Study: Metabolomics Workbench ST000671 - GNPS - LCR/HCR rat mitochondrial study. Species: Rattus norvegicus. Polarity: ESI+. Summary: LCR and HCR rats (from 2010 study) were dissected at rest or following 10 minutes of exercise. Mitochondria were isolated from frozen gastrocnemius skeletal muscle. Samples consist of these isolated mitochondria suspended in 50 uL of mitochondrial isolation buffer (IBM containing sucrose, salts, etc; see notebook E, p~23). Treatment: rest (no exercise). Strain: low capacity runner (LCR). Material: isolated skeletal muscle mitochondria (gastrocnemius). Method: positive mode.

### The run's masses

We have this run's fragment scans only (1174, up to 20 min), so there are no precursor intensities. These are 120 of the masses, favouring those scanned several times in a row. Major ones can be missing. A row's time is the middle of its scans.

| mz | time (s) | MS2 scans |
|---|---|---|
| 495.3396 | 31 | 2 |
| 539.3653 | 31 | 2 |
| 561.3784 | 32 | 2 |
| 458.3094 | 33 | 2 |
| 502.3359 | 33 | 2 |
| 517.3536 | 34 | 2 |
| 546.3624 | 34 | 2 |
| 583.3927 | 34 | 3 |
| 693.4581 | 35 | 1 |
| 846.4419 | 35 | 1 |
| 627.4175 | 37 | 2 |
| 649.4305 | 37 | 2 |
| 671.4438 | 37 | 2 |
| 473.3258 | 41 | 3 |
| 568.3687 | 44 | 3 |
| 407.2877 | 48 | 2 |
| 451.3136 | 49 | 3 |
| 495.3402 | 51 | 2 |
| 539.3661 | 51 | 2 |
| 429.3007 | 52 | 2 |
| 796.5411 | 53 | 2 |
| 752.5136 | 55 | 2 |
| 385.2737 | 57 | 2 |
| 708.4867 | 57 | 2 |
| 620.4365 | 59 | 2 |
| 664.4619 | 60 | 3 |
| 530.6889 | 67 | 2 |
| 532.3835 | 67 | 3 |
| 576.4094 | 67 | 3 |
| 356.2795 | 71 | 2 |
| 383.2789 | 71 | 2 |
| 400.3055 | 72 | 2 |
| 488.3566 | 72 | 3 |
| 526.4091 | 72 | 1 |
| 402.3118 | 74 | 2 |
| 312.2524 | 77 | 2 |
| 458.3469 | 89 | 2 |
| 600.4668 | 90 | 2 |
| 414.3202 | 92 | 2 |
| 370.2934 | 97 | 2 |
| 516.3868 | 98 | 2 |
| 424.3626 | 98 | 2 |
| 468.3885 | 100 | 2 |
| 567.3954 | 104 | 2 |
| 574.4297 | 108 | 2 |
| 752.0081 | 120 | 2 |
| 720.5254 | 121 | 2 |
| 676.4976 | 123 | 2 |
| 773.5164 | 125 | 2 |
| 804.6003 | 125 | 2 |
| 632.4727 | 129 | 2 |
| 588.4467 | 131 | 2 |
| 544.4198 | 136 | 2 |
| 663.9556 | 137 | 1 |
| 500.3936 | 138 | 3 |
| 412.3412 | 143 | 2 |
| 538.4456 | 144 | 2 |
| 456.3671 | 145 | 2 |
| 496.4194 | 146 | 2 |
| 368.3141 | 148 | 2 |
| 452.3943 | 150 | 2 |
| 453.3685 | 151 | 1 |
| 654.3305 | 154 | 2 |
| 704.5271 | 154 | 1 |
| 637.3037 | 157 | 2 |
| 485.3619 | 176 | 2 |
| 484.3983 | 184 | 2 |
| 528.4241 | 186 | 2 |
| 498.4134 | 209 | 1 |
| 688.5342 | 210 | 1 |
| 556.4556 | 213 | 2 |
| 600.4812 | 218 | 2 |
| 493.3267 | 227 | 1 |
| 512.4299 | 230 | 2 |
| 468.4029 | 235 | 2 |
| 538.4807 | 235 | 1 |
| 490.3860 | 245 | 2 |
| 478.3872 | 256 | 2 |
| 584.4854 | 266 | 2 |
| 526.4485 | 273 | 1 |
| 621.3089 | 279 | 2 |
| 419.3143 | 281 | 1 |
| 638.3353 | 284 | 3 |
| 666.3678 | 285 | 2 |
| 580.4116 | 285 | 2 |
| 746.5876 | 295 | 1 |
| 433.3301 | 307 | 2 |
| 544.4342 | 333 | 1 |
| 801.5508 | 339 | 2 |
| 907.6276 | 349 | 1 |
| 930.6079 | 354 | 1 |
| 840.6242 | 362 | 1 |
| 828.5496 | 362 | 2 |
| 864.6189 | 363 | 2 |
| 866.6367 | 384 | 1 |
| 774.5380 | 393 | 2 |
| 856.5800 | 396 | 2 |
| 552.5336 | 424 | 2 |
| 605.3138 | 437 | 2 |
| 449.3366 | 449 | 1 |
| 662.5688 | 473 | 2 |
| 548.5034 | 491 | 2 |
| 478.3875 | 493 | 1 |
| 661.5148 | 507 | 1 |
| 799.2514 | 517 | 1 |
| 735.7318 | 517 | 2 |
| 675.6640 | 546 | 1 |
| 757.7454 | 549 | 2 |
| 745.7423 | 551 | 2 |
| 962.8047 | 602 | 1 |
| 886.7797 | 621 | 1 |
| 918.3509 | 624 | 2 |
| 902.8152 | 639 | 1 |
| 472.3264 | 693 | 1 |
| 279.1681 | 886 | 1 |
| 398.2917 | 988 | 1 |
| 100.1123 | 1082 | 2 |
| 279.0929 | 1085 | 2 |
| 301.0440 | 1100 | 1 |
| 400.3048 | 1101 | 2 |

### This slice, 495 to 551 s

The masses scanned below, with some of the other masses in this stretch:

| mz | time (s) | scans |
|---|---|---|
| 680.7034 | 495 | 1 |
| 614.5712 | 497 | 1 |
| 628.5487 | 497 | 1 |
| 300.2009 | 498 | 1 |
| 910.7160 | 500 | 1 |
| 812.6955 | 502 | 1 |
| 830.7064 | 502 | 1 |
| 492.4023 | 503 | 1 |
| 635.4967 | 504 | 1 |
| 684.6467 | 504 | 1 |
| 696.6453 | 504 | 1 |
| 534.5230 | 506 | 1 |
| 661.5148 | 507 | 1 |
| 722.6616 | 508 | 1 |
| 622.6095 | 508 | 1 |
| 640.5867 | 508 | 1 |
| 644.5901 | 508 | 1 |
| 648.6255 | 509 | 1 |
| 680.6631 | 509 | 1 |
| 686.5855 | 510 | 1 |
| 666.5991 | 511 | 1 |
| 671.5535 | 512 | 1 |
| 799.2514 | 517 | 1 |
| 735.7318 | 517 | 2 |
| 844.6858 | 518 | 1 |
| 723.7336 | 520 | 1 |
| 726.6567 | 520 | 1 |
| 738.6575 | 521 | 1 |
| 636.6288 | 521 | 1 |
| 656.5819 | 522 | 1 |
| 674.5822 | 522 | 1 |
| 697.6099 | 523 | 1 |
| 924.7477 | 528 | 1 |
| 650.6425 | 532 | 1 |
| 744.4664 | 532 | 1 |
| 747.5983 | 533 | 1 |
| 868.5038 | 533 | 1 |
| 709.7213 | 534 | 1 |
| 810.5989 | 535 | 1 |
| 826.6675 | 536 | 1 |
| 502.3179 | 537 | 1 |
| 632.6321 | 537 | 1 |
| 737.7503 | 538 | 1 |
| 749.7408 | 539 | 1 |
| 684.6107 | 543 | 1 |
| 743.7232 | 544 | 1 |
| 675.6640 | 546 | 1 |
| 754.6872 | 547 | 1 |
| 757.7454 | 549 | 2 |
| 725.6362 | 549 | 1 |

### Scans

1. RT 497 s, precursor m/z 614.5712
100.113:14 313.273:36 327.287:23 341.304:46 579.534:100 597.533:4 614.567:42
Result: Ion formula C37H76NO5+; adduct and structure open. Confidence 1.00. Class: Glycerolipids.
Peak formulas, by exact mass:
- 313.273 = C19H37O3+
- 341.304 = C21H41O3+
- 579.534 = C37H71O4+ (H2O + NH3 lost)
- 614.567 = precursor

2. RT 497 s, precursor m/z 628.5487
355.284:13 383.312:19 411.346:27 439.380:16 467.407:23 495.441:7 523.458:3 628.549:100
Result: Lipid: TG 34:0 (C37H70O6, [M+NH4]+).
Peak formulas, by exact mass:
- 355.284 = C21H39O4+
- 411.346 = C25H47O4+
- 439.380 = C27H51O4+
- 495.441 = C31H59O4+
- 628.549 = precursor

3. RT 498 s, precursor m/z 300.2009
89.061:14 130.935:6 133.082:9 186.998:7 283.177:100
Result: Best ion formula, uncertain: C12H30NO7+. This spectrum alone may not be enough to confirm it.

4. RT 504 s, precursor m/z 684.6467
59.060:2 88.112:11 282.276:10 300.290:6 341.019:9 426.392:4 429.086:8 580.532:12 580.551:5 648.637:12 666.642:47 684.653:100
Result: Probably Cer 42:0;O4, C42H85NO5, as [M+H]+. Confidence 0.73.
Peak formulas, by exact mass:
- 88.112 = C5H14N+
- 300.290 = C18H38NO2+
- 666.642 = C42H84NO4+ (H2O lost)
- 684.653 = precursor

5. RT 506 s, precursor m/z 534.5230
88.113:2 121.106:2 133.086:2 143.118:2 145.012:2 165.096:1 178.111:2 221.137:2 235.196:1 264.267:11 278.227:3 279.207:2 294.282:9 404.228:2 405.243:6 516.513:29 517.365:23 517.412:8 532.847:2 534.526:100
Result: Lipid: Cer 18:1;O2/17:0 (C35H69NO3, [M+H-H2O]+).
Peak formulas, by exact mass:
- 516.513 = C35H66NO+ (H2O lost)
- 534.526 = precursor

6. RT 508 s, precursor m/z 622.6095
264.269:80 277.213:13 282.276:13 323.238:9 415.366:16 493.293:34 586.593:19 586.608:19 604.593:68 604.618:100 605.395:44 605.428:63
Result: Best ion formula, uncertain: C40H80NO3+.

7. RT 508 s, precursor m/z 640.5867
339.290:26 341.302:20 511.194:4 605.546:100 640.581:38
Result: Fragments are those of a diacylglycerol. Mass fits DG 18:0_18:1, C39H74O5, as [M+NH4]+.
Peak formulas, by exact mass:
- 339.290 = C21H39O3+
- 640.581 = precursor

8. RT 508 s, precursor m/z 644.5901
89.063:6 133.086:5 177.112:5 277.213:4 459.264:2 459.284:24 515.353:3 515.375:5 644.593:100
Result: Ion formula C40H79NNaO3+; adduct and structure open. This ion alone may not settle the call.

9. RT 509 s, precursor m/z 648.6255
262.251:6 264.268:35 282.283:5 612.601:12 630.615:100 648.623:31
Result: Comes out with scan 4, and together they fit one molecule, C42H85NO5, as [M+H]+ there and [M+H-2H2O]+ here. So this ion is probably C42H82NO3+.

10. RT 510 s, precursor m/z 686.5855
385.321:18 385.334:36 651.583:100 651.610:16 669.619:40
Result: Likely inorganic or metal-containing ion. Confidence 0.65.

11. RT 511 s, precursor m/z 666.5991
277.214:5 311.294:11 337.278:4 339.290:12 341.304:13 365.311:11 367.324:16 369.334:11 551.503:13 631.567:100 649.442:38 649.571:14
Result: C41H80NO5+; most likely C41H76O5 as [M+NH4]+. No structure assigned. Confidence 0.93. Class: Glycerolipids. A better scan would help confirm this.
Peak formulas, by exact mass:
- 311.294 = C20H39O2+
- 339.290 = C21H39O3+
- 341.304 = C21H41O3+
- 551.503 = C35H67O4+
- 631.567 = C41H75O4+ (H2O + NH3 lost)

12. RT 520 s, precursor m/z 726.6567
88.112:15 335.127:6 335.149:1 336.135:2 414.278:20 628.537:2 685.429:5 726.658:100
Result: Best ion formula, uncertain: C44H88NO6+. A better scan would help confirm this.

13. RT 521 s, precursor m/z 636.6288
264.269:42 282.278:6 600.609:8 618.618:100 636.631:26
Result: ceramide; Cer 18:1;O2/23:0; C41H81NO3; [M+H]+.
Peak formulas, by exact mass:
- 264.269 = C18H34N+
- 282.278 = C18H36NO+
- 600.609 = C41H78NO+ (2 H2O lost)
- 618.618 = C41H80NO2+ (H2O lost)
- 636.631 = precursor

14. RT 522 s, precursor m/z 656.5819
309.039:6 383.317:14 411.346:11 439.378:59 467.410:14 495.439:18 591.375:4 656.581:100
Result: Lipid: TG 36:0 (C39H74O6, [M+NH4]+).
Peak formulas, by exact mass:
- 383.317 = C23H43O4+
- 411.346 = C25H47O4+
- 439.378 = C27H51O4+
- 467.410 = C29H55O4+
- 495.439 = C31H59O4+
- 656.581 = precursor

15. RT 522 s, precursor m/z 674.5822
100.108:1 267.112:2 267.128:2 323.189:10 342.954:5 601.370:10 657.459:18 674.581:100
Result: Comes out with scan 13, and together they fit one molecule, C41H81NO3, as [M+H]+ there and [M+K]+ here. The ion is then C41H81KNO3+.

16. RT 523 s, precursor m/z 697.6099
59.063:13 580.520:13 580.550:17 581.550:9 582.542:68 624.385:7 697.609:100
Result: Best ion formula, uncertain: C41H81N2O6+. This ion alone may not settle the call.

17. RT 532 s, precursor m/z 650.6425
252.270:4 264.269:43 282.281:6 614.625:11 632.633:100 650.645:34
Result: The fragments point to ceramide: Cer 18:1;O2/24:0, C42H83NO3, [M+H]+.
Peak formulas, by exact mass:
- 264.269 = C18H34N+
- 282.281 = C18H36NO+
- 614.625 = C42H80NO+ (2 H2O lost)
- 632.633 = C42H82NO2+ (H2O lost)
- 650.645 = precursor

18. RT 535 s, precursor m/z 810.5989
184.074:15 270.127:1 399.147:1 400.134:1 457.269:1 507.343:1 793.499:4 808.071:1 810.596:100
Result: phosphatidylcholine; PC 38:4; C46H84NO8P; [M+H]+.
Peak formulas, by exact mass:
- 184.074 = C5H15NO4P+
- 507.343 = C26H52O7P+
- 810.596 = precursor

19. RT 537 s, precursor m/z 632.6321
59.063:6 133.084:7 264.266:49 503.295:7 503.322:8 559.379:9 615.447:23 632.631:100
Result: Best ion formula, uncertain: C42H82NO2+.

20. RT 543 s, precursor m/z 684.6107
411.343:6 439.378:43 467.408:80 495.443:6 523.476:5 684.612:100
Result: triacylglycerol; TG 38:0; C41H78O6; [M+NH4]+.
Peak formulas, by exact mass:
- 439.378 = C27H51O4+
- 467.408 = C29H55O4+
- 495.443 = C31H59O4+
- 684.612 = precursor

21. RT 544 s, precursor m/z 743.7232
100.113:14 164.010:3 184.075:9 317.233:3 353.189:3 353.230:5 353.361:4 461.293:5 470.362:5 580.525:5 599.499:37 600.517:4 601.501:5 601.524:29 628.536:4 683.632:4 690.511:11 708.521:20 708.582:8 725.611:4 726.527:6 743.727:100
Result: Small ions: 100.113 C6H14N+.

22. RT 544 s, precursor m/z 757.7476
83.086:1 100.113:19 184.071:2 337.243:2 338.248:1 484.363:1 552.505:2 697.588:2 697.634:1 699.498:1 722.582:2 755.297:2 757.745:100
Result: Small ions: 100.113 C6H14N+, 83.086 C6H11+.

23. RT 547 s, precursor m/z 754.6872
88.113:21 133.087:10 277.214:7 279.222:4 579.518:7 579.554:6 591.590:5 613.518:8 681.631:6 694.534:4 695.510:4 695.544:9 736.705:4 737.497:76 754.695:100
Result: Best ion formula, uncertain: C46H92NO6+. A better scan would help confirm this.

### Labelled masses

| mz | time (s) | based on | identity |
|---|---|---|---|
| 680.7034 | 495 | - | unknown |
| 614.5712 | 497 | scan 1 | C37H76NO5+ |
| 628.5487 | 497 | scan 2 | TG 34:0, C37H70O6 [M+NH4]+ |
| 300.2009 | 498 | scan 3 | tentatively C12H30NO7+ |
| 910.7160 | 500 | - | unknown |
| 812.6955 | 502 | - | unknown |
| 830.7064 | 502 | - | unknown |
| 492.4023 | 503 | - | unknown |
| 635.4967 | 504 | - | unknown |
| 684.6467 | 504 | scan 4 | likely Cer 42:0;O4, C42H85NO5 [M+H]+ |
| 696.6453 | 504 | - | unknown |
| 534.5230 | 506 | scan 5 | Cer 18:1;O2/17:0, C35H69NO3 [M+H-H2O]+ |
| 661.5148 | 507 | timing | probably [M+K]+ of the molecule that gives 640.5867 (DG 18:0_18:1) |
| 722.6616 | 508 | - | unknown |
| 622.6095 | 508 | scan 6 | tentatively C40H80NO3+ |
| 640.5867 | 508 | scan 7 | DG 18:0_18:1, C39H74O5 [M+NH4]+ |
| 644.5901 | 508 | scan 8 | probably C40H79NNaO3+ |
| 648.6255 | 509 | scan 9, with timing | probably [M+H-2H2O]+ of the molecule that gives 684.6467 (likely Cer 42:0;O4) |
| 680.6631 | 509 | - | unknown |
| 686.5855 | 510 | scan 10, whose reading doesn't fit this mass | unknown |
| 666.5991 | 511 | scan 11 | probably C41H76O5 [M+NH4]+ |
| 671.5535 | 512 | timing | probably [M+Na]+ of the molecule that gives 666.5991 (C41H76O5) |
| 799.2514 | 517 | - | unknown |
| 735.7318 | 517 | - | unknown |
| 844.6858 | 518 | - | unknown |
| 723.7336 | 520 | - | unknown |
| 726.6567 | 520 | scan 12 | tentatively C44H88NO6+ |
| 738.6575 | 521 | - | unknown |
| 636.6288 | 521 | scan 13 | Cer 18:1;O2/23:0, C41H81NO3 [M+H]+ |
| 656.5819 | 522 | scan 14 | TG 36:0, C39H74O6 [M+NH4]+ |
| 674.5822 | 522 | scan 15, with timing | probably [M+K]+ of the molecule that gives 636.6288 (Cer 18:1;O2/23:0) |
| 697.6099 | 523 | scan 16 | tentatively C41H81N2O6+ |
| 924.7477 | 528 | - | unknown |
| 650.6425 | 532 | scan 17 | Cer 18:1;O2/24:0, C42H83NO3 [M+H]+ |
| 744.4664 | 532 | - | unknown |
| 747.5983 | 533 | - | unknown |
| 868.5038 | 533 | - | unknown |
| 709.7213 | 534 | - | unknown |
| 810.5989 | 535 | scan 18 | PC 38:4, C46H84NO8P [M+H]+ |
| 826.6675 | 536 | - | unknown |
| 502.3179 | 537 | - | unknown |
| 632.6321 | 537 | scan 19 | tentatively C42H82NO2+ |
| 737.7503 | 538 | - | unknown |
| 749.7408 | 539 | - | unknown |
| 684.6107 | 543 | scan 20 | TG 38:0, C41H78O6 [M+NH4]+ |
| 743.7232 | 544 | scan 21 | unknown |
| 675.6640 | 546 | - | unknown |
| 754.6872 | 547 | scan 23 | tentatively C46H92NO6+ |
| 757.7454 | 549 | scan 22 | unknown |
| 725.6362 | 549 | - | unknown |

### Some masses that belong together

- At 504 s, 2 masses probably come from one molecule, likely Cer 42:0;O4 (C42H85NO5): 684.6467 [M+H]+ and 648.6255 [M+H-2H2O]+.
- At 508 s, 2 masses probably come from one molecule, DG 18:0_18:1 (C39H74O5): 640.5867 [M+NH4]+ and 661.5148 [M+K]+.
- At 511 s, 2 masses probably come from one molecule, C41H76O5: 666.5991 [M+NH4]+ and 671.5535 [M+Na]+.
- At 521 s, 2 masses probably come from one molecule, Cer 18:1;O2/23:0 (C41H81NO3): 636.6288 [M+H]+ and 674.5822 [M+K]+.